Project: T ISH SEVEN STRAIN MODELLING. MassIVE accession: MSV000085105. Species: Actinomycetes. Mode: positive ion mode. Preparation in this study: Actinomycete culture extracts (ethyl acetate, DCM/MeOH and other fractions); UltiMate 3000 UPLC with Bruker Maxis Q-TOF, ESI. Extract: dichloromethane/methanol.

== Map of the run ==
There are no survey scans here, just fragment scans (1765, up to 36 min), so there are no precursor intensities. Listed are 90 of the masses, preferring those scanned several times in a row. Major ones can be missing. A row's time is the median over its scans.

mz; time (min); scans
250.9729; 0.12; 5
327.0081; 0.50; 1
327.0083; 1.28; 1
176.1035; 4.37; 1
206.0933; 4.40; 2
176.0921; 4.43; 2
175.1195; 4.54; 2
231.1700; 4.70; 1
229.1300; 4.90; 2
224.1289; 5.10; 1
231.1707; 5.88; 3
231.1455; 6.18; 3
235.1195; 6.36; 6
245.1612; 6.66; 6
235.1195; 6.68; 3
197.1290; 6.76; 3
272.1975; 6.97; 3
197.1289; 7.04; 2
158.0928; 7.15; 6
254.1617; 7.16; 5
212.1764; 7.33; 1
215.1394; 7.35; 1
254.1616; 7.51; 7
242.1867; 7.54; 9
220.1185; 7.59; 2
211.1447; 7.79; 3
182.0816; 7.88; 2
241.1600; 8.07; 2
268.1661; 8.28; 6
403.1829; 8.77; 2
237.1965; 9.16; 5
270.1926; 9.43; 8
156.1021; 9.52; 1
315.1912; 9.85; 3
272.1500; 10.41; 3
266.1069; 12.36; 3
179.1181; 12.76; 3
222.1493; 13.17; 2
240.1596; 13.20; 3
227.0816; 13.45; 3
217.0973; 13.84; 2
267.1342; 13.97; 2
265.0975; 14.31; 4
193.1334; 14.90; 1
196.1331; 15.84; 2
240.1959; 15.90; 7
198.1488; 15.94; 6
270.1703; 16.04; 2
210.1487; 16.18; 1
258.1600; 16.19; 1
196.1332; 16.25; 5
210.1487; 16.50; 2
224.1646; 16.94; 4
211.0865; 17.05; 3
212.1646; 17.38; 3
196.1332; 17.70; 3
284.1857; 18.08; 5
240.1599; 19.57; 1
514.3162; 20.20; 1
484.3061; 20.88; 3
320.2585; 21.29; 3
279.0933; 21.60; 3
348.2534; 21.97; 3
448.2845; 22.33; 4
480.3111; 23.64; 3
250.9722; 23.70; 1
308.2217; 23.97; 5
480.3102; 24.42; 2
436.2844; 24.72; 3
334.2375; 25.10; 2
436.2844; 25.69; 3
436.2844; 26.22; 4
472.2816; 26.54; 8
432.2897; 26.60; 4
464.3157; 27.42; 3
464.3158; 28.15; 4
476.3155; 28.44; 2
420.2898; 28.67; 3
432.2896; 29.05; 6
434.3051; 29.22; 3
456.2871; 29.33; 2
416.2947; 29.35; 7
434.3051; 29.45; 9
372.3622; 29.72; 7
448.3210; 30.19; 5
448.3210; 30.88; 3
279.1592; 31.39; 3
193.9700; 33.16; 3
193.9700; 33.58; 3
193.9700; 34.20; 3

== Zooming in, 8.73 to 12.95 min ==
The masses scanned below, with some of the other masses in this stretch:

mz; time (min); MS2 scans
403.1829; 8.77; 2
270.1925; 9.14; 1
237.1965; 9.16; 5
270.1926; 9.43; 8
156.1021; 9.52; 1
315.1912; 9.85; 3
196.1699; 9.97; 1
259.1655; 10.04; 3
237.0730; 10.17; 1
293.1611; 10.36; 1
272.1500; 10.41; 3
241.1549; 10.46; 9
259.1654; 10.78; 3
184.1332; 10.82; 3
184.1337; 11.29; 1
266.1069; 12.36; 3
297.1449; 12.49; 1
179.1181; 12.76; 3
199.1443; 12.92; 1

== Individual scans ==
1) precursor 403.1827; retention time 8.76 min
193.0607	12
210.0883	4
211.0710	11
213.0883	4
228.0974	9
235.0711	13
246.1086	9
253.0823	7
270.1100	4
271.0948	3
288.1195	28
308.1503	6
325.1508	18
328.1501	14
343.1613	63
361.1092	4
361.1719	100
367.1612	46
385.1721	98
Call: Mass differences fit H2O to 385.1721, 2 H2O to 367.1612, C2H2O to 361.1719, C2H4O2 to 343.1613. Candidate ion formulas, none certain: C19H28N2NaO6+, score 0.53; C16H27N4O8+, score 0.31. If right, neutral C19H28N2O6, [M+Na]+. Under C19H28N2NaO6+: assigned ions: 385.1721 C19H26N2NaO5+, 343.1613 C17H24N2NaO4+, 328.1501 C17H23NNaO4+, 325.1508 C17H22N2NaO3+, 308.1503 C16H22NO5+, 288.1195 C14H19NNaO4+, 246.1086 C12H17NNaO3+, 235.0711 C11H11N2O4+, 228.0974 C12H15NNaO2+.

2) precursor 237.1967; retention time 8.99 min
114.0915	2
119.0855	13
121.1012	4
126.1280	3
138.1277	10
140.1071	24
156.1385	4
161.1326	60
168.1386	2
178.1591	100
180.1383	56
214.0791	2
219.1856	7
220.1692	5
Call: Best ion formula, uncertain: C14H25N2O+. (p = 0.52).
Peaks: 119.0855: C9H11+ (loss of C5H14N2O); 121.1012: C9H13+ (loss of C5H12N2O); 138.1277: C9H16N+ (loss of C5H9NO); 156.1385: C9H18NO+ (loss of C5H7N); 161.1326: C12H17+ (loss of C2H8N2O); 178.1591: C12H20N+ (loss of C2H5NO); 180.1383: C11H18NO+ (loss of C3H7N); 219.1856: C14H23N2+ (loss of H2O); 220.1692: C14H22NO+ (loss of NH3)

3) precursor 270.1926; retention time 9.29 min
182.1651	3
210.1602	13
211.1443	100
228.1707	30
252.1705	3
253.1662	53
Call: Likely formula C12H23N5O2 ([M+H]+, ion C12H24N5O2+). (p = 0.98). Likely class: Carboxylic acids and derivatives.
Structure candidates for C12H23N5O2 [M+H]+, most likely first: 0.43 cyclo(L-Leu-Arg), CC(C)CC1NC(=O)C(CCCNC(=N)N)NC1=O; 0.04 CCC(C)C1NC(=O)C(CCCNC(=N)N)NC1=O (in silico); 0.53 none of these
Peaks: 210.1602: C11H20N3O+ (loss of CH4N2O); 211.1443: C11H19N2O2+ (loss of CH5N3); 228.1707: C11H22N3O2+ (loss of CH2N2); 253.1662: C12H21N4O2+ (loss of NH3)

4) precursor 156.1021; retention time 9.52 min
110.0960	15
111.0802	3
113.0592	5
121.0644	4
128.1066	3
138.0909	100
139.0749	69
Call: Likely formula C8H13NO2 ([M+H]+, ion C8H14NO2+). (p = 0.94).
Peaks: 110.0960: C7H12N+ (loss of CH2O2); 113.0592: C6H9O2+ (loss of C2H5N); 121.0644: C8H9O+ (loss of H2O + NH3); 138.0909: C8H12NO+ (loss of H2O); 139.0749: C8H11O2+ (loss of NH3)

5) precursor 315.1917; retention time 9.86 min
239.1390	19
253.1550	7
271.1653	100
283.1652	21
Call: C15H27N2O5+ fits the precursor's mass; [M+H]+ of C15H26N2O5. Structure not assigned.
Peaks: 239.1390: C12H19N2O3+ (loss of C3H8O2); 253.1550: C13H21N2O3+ (loss of C2H6O2); 271.1653: C13H23N2O4+ (loss of C2H4O); 283.1652: C14H23N2O4+ (loss of CH4O)

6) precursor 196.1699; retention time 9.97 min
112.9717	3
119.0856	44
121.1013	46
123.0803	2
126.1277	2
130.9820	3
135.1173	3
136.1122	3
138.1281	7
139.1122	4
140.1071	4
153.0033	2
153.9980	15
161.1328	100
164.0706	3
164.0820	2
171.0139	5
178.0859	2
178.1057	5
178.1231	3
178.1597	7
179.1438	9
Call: The ion is C12H22NO+. (p = 0.99).
Peaks: 119.0856: C9H11+; 121.1013: C9H13+ (loss of C3H9NO); 138.1281: C9H16N+ (loss of C3H6O); 161.1328: C12H17+ (loss of H2O + NH3); 178.1597: C12H20N+ (loss of H2O); 179.1438: C12H19O+ (loss of NH3)

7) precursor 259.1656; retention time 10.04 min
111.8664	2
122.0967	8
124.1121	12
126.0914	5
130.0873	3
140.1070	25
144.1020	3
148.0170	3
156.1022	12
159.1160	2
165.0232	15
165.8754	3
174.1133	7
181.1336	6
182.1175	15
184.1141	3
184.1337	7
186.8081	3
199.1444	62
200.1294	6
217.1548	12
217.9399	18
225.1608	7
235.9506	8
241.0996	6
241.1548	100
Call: Likely formula C12H22N2O4 ([M+H]+, ion C12H23N2O4+). (p = 0.81).
Peaks: 122.0967: C8H12N+ (loss of C4H11NO4); 124.1121: C8H14N+ (loss of C4H9NO4); 126.0914: C7H12NO+ (loss of C5H11NO3); 156.1022: C8H14NO2+ (loss of C4H9NO2); 174.1133: C8H16NO3+ (loss of C4H7NO); 181.1336: C10H17N2O+ (loss of C2H6O3); 182.1175: C10H16NO2+ (loss of C2H7NO2); 184.1337: C10H18NO2+ (loss of C2H5NO2); 199.1444: C10H19N2O2+ (loss of C2H4O2); 217.1548: C10H21N2O3+ (loss of C2H2O); 241.1548: C12H21N2O3+ (loss of H2O)

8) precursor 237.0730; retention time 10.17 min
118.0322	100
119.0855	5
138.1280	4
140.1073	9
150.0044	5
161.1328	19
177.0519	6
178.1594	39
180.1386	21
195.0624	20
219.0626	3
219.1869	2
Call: Likely formula C8H16N2O2S2 ([M+H]+, ion C8H17N2O2S2+). (p = 0.96). Likely class: Carboxylic acids and derivatives.
Structure candidates for C8H16N2O2S2 [M+H]+, most likely first: 0.36 N-[2-(2-acetamidoethyldisulfanyl)ethyl]acetamide, CC(=O)NCCSSCCNC(C)=O; 0.64 none of these
Peaks: 118.0322: C4H8NOS+ (loss of C4H9NOS); 150.0044: C4H8NOS2+ (loss of C4H9NO); 177.0519: C6H13N2S2+ (loss of C2H4O2); 195.0624: C6H15N2OS2+ (loss of C2H2O)

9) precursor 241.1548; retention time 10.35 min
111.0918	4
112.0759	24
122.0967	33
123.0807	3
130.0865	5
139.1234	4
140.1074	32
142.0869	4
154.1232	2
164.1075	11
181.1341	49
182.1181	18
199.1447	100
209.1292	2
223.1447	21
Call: The ion is C12H21N2O3+. (p = 0.99).
Peaks: 112.0759: C6H10NO+ (loss of C6H11NO2); 122.0967: C8H12N+ (loss of C4H9NO3); 130.0865: C6H12NO2+ (loss of C6H9NO); 139.1234: C8H15N2+ (loss of C4H6O3); 164.1075: C10H14NO+ (loss of C2H7NO2); 181.1341: C10H17N2O+ (loss of C2H4O2); 182.1181: C10H16NO2+ (loss of C2H5NO); 199.1447: C10H19N2O2+ (loss of C2H2O); 223.1447: C12H19N2O2+ (loss of H2O)

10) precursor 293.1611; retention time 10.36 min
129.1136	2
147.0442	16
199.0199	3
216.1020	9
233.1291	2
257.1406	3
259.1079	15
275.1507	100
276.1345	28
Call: Mass differences fit NH3 to 276.1345, H2O to 275.1507. Candidate ion formulas, none certain: C14H21N4O3+, score 0.89. If right, neutral C14H20N4O3, [M+H]+. Under C14H21N4O3+: assigned product ions: 276.1345 C14H18N3O3+, 275.1507 C14H19N4O2+, 216.1020 C13H14NO2+, 147.0442 C9H7O2+.

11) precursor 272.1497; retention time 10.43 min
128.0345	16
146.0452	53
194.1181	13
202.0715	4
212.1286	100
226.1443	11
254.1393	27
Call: The ion is C13H22NO5+. (p = 0.96).
Peaks: 128.0345: C5H6NO3+ (loss of C8H16O2); 146.0452: C5H8NO4+ (loss of C8H14O); 194.1181: C11H16NO2+ (loss of C2H6O3); 202.0715: C8H12NO5+ (loss of C5H10); 212.1286: C11H18NO3+ (loss of C2H4O2); 226.1443: C12H20NO3+ (loss of CH2O2); 254.1393: C13H20NO4+ (loss of H2O)

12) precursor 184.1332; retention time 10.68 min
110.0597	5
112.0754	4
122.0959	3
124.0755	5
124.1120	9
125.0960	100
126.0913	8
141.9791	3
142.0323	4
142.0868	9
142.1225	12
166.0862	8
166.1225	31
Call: The ion is C10H18NO2+. (p = 0.99).
Peaks: 110.0597: C6H8NO+ (loss of C4H10O); 124.0755: C7H10NO+ (loss of C3H8O); 124.1120: C8H14N+ (loss of C2H4O2); 125.0960: C8H13O+ (loss of C2H5NO); 126.0913: C7H12NO+ (loss of C3H6O); 142.0868: C7H12NO2+ (loss of C3H6); 142.1225: C8H16NO+ (loss of C2H2O); 166.1225: C10H16NO+ (loss of H2O)

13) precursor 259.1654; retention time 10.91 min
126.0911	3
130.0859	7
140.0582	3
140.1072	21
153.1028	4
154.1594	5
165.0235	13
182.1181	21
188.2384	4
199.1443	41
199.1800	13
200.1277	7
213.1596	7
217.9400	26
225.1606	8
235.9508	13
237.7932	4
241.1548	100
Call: Likely formula C12H22N2O4 ([M+H]+, ion C12H23N2O4+). (p = 0.81).
Peaks: 130.0859: C6H12NO2+ (loss of C6H11NO2); 154.1594: C10H20N+ (loss of C2H3NO4); 182.1181: C10H16NO2+ (loss of C2H7NO2); 199.1443: C10H19N2O2+ (loss of C2H4O2); 200.1277: C10H18NO3+ (loss of C2H5NO); 213.1596: C11H21N2O2+ (loss of CH2O2); 241.1548: C12H21N2O3+ (loss of H2O)

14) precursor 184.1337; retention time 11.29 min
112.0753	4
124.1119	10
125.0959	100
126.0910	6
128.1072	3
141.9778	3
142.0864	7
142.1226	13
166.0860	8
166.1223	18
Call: The ion is C10H18NO2+. (p = 0.99).
Peaks: 124.1119: C8H14N+ (loss of C2H4O2); 125.0959: C8H13O+ (loss of C2H5NO); 126.0910: C7H12NO+ (loss of C3H6O); 142.0864: C7H12NO2+ (loss of C3H6); 142.1226: C8H16NO+ (loss of C2H2O); 166.1223: C10H16NO+ (loss of H2O)

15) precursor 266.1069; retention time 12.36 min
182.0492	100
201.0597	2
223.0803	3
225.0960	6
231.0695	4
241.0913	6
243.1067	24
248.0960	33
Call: [M+H]+ of C11H15N5OS, probably CSc1nc(NCC=C(C)CO)c2[nH]cnc2n1. (p = 0.78). Likely class: Imidazopyrimidines.
Structure candidates for C11H15N5OS [M+H]+, most likely first: 0.78 CSc1nc(NCC=C(C)CO)c2[nH]cnc2n1; 0.22 none of these
Peaks: 182.0492: C6H8N5S+ (piece *Nc1nc(SC)nc2nc[nH]c12); 248.0960: C11H14N5S+ (loss of H2O)

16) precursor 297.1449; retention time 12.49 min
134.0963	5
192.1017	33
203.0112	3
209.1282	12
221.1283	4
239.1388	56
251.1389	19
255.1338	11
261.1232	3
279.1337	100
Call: Likely formula C14H20N2O5 ([M+H]+, ion C14H21N2O5+). (p = 0.93). Likely class: Carboxylic acids and derivatives.
Peaks: 134.0963: C9H12N+ (loss of C5H9NO5); 192.1017: C11H14NO2+ (loss of C3H7NO3); 209.1282: C11H17N2O2+ (loss of C3H4O3); 221.1283: C12H17N2O2+ (loss of C2H4O3); 239.1388: C12H19N2O3+ (loss of C2H2O2); 251.1389: C13H19N2O3+ (loss of CH2O2); 255.1338: C12H19N2O4+ (loss of C2H2O); 279.1337: C14H19N2O4+ (loss of H2O)

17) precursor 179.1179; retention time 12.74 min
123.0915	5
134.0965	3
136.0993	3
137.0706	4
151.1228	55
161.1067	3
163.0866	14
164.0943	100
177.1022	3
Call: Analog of 4,4-dimethyl-2-(pyridin-3-yl)-4,5-dihydrooxazole (CC1(C)COC(c2cccnc2)=N1); mass difference +2.0157, +H2. Likely C10H14N2O, observed as [M+H]+. The formula is firmer than the structure.
Peaks: 134.0965: C9H12N+ (loss of CH3NO); 151.1228: C9H15N2+ (loss of CO); 161.1067: C10H13N2+ (loss of H2O); 163.0866: C9H11N2O+ (loss of CH4)

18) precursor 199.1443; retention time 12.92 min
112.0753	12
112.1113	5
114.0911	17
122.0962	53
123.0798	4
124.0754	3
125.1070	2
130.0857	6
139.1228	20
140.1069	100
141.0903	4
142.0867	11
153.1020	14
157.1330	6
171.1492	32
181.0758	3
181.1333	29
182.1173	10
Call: The ion is C10H19N2O2+. (p = 0.97).
Peaks: 112.0753: C6H10NO+ (loss of C4H9NO); 112.1113: C7H14N+ (loss of C3H5NO2); 114.0911: C6H12NO+ (loss of C4H7NO); 122.0962: C8H12N+ (loss of C2H7NO2); 123.0798: C8H11O+ (loss of C2H8N2O); 130.0857: C6H12NO2+ (loss of C4H7N); 139.1228: C8H15N2+ (loss of C2H4O2); 141.0903: C8H13O2+ (loss of C2H6N2); 142.0867: C7H12NO2+ (loss of C3H7N); 153.1020: C8H13N2O+ (loss of C2H6O); 157.1330: C8H17N2O+ (loss of C2H2O); 171.1492: C9H19N2O+ (loss of CO); 181.1333: C10H17N2O+ (loss of H2O); 182.1173: C10H16NO2+ (loss of NH3)

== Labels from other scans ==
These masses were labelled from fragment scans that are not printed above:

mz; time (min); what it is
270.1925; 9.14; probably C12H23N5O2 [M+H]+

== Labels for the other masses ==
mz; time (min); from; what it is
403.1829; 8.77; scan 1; unknown
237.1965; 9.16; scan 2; tentatively C14H25N2O+
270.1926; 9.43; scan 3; probably C12H23N5O2 [M+H]+
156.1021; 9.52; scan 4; probably C8H13NO2 [M+H]+
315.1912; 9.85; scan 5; probably C15H26N2O5 [M+H]+
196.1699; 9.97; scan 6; C12H22NO+
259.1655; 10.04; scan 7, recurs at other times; probably C12H22N2O4 [M+H]+ (perhaps background, or a peak's tail)
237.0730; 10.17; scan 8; probably C8H16N2O2S2 [M+H]+
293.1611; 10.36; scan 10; unknown
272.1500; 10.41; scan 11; C13H22NO5+
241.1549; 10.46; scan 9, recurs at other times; C12H21N2O3+ (perhaps background, or a peak's tail)
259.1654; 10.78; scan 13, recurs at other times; probably C12H22N2O4 [M+H]+ (perhaps background, or a peak's tail)
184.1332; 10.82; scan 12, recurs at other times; C10H18NO2+ (perhaps background, or a peak's tail)
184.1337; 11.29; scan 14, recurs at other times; C10H18NO2+ (perhaps background, or a peak's tail)
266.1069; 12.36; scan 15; likely CSc1nc(NCC=C(C)CO)c2[nH]cnc2n1, C11H15N5OS [M+H]+
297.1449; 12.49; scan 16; probably C14H20N2O5 [M+H]+
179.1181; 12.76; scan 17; probably C10H14N2O [M+H]+
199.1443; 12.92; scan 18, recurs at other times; C10H19N2O2+ (perhaps background, or a peak's tail)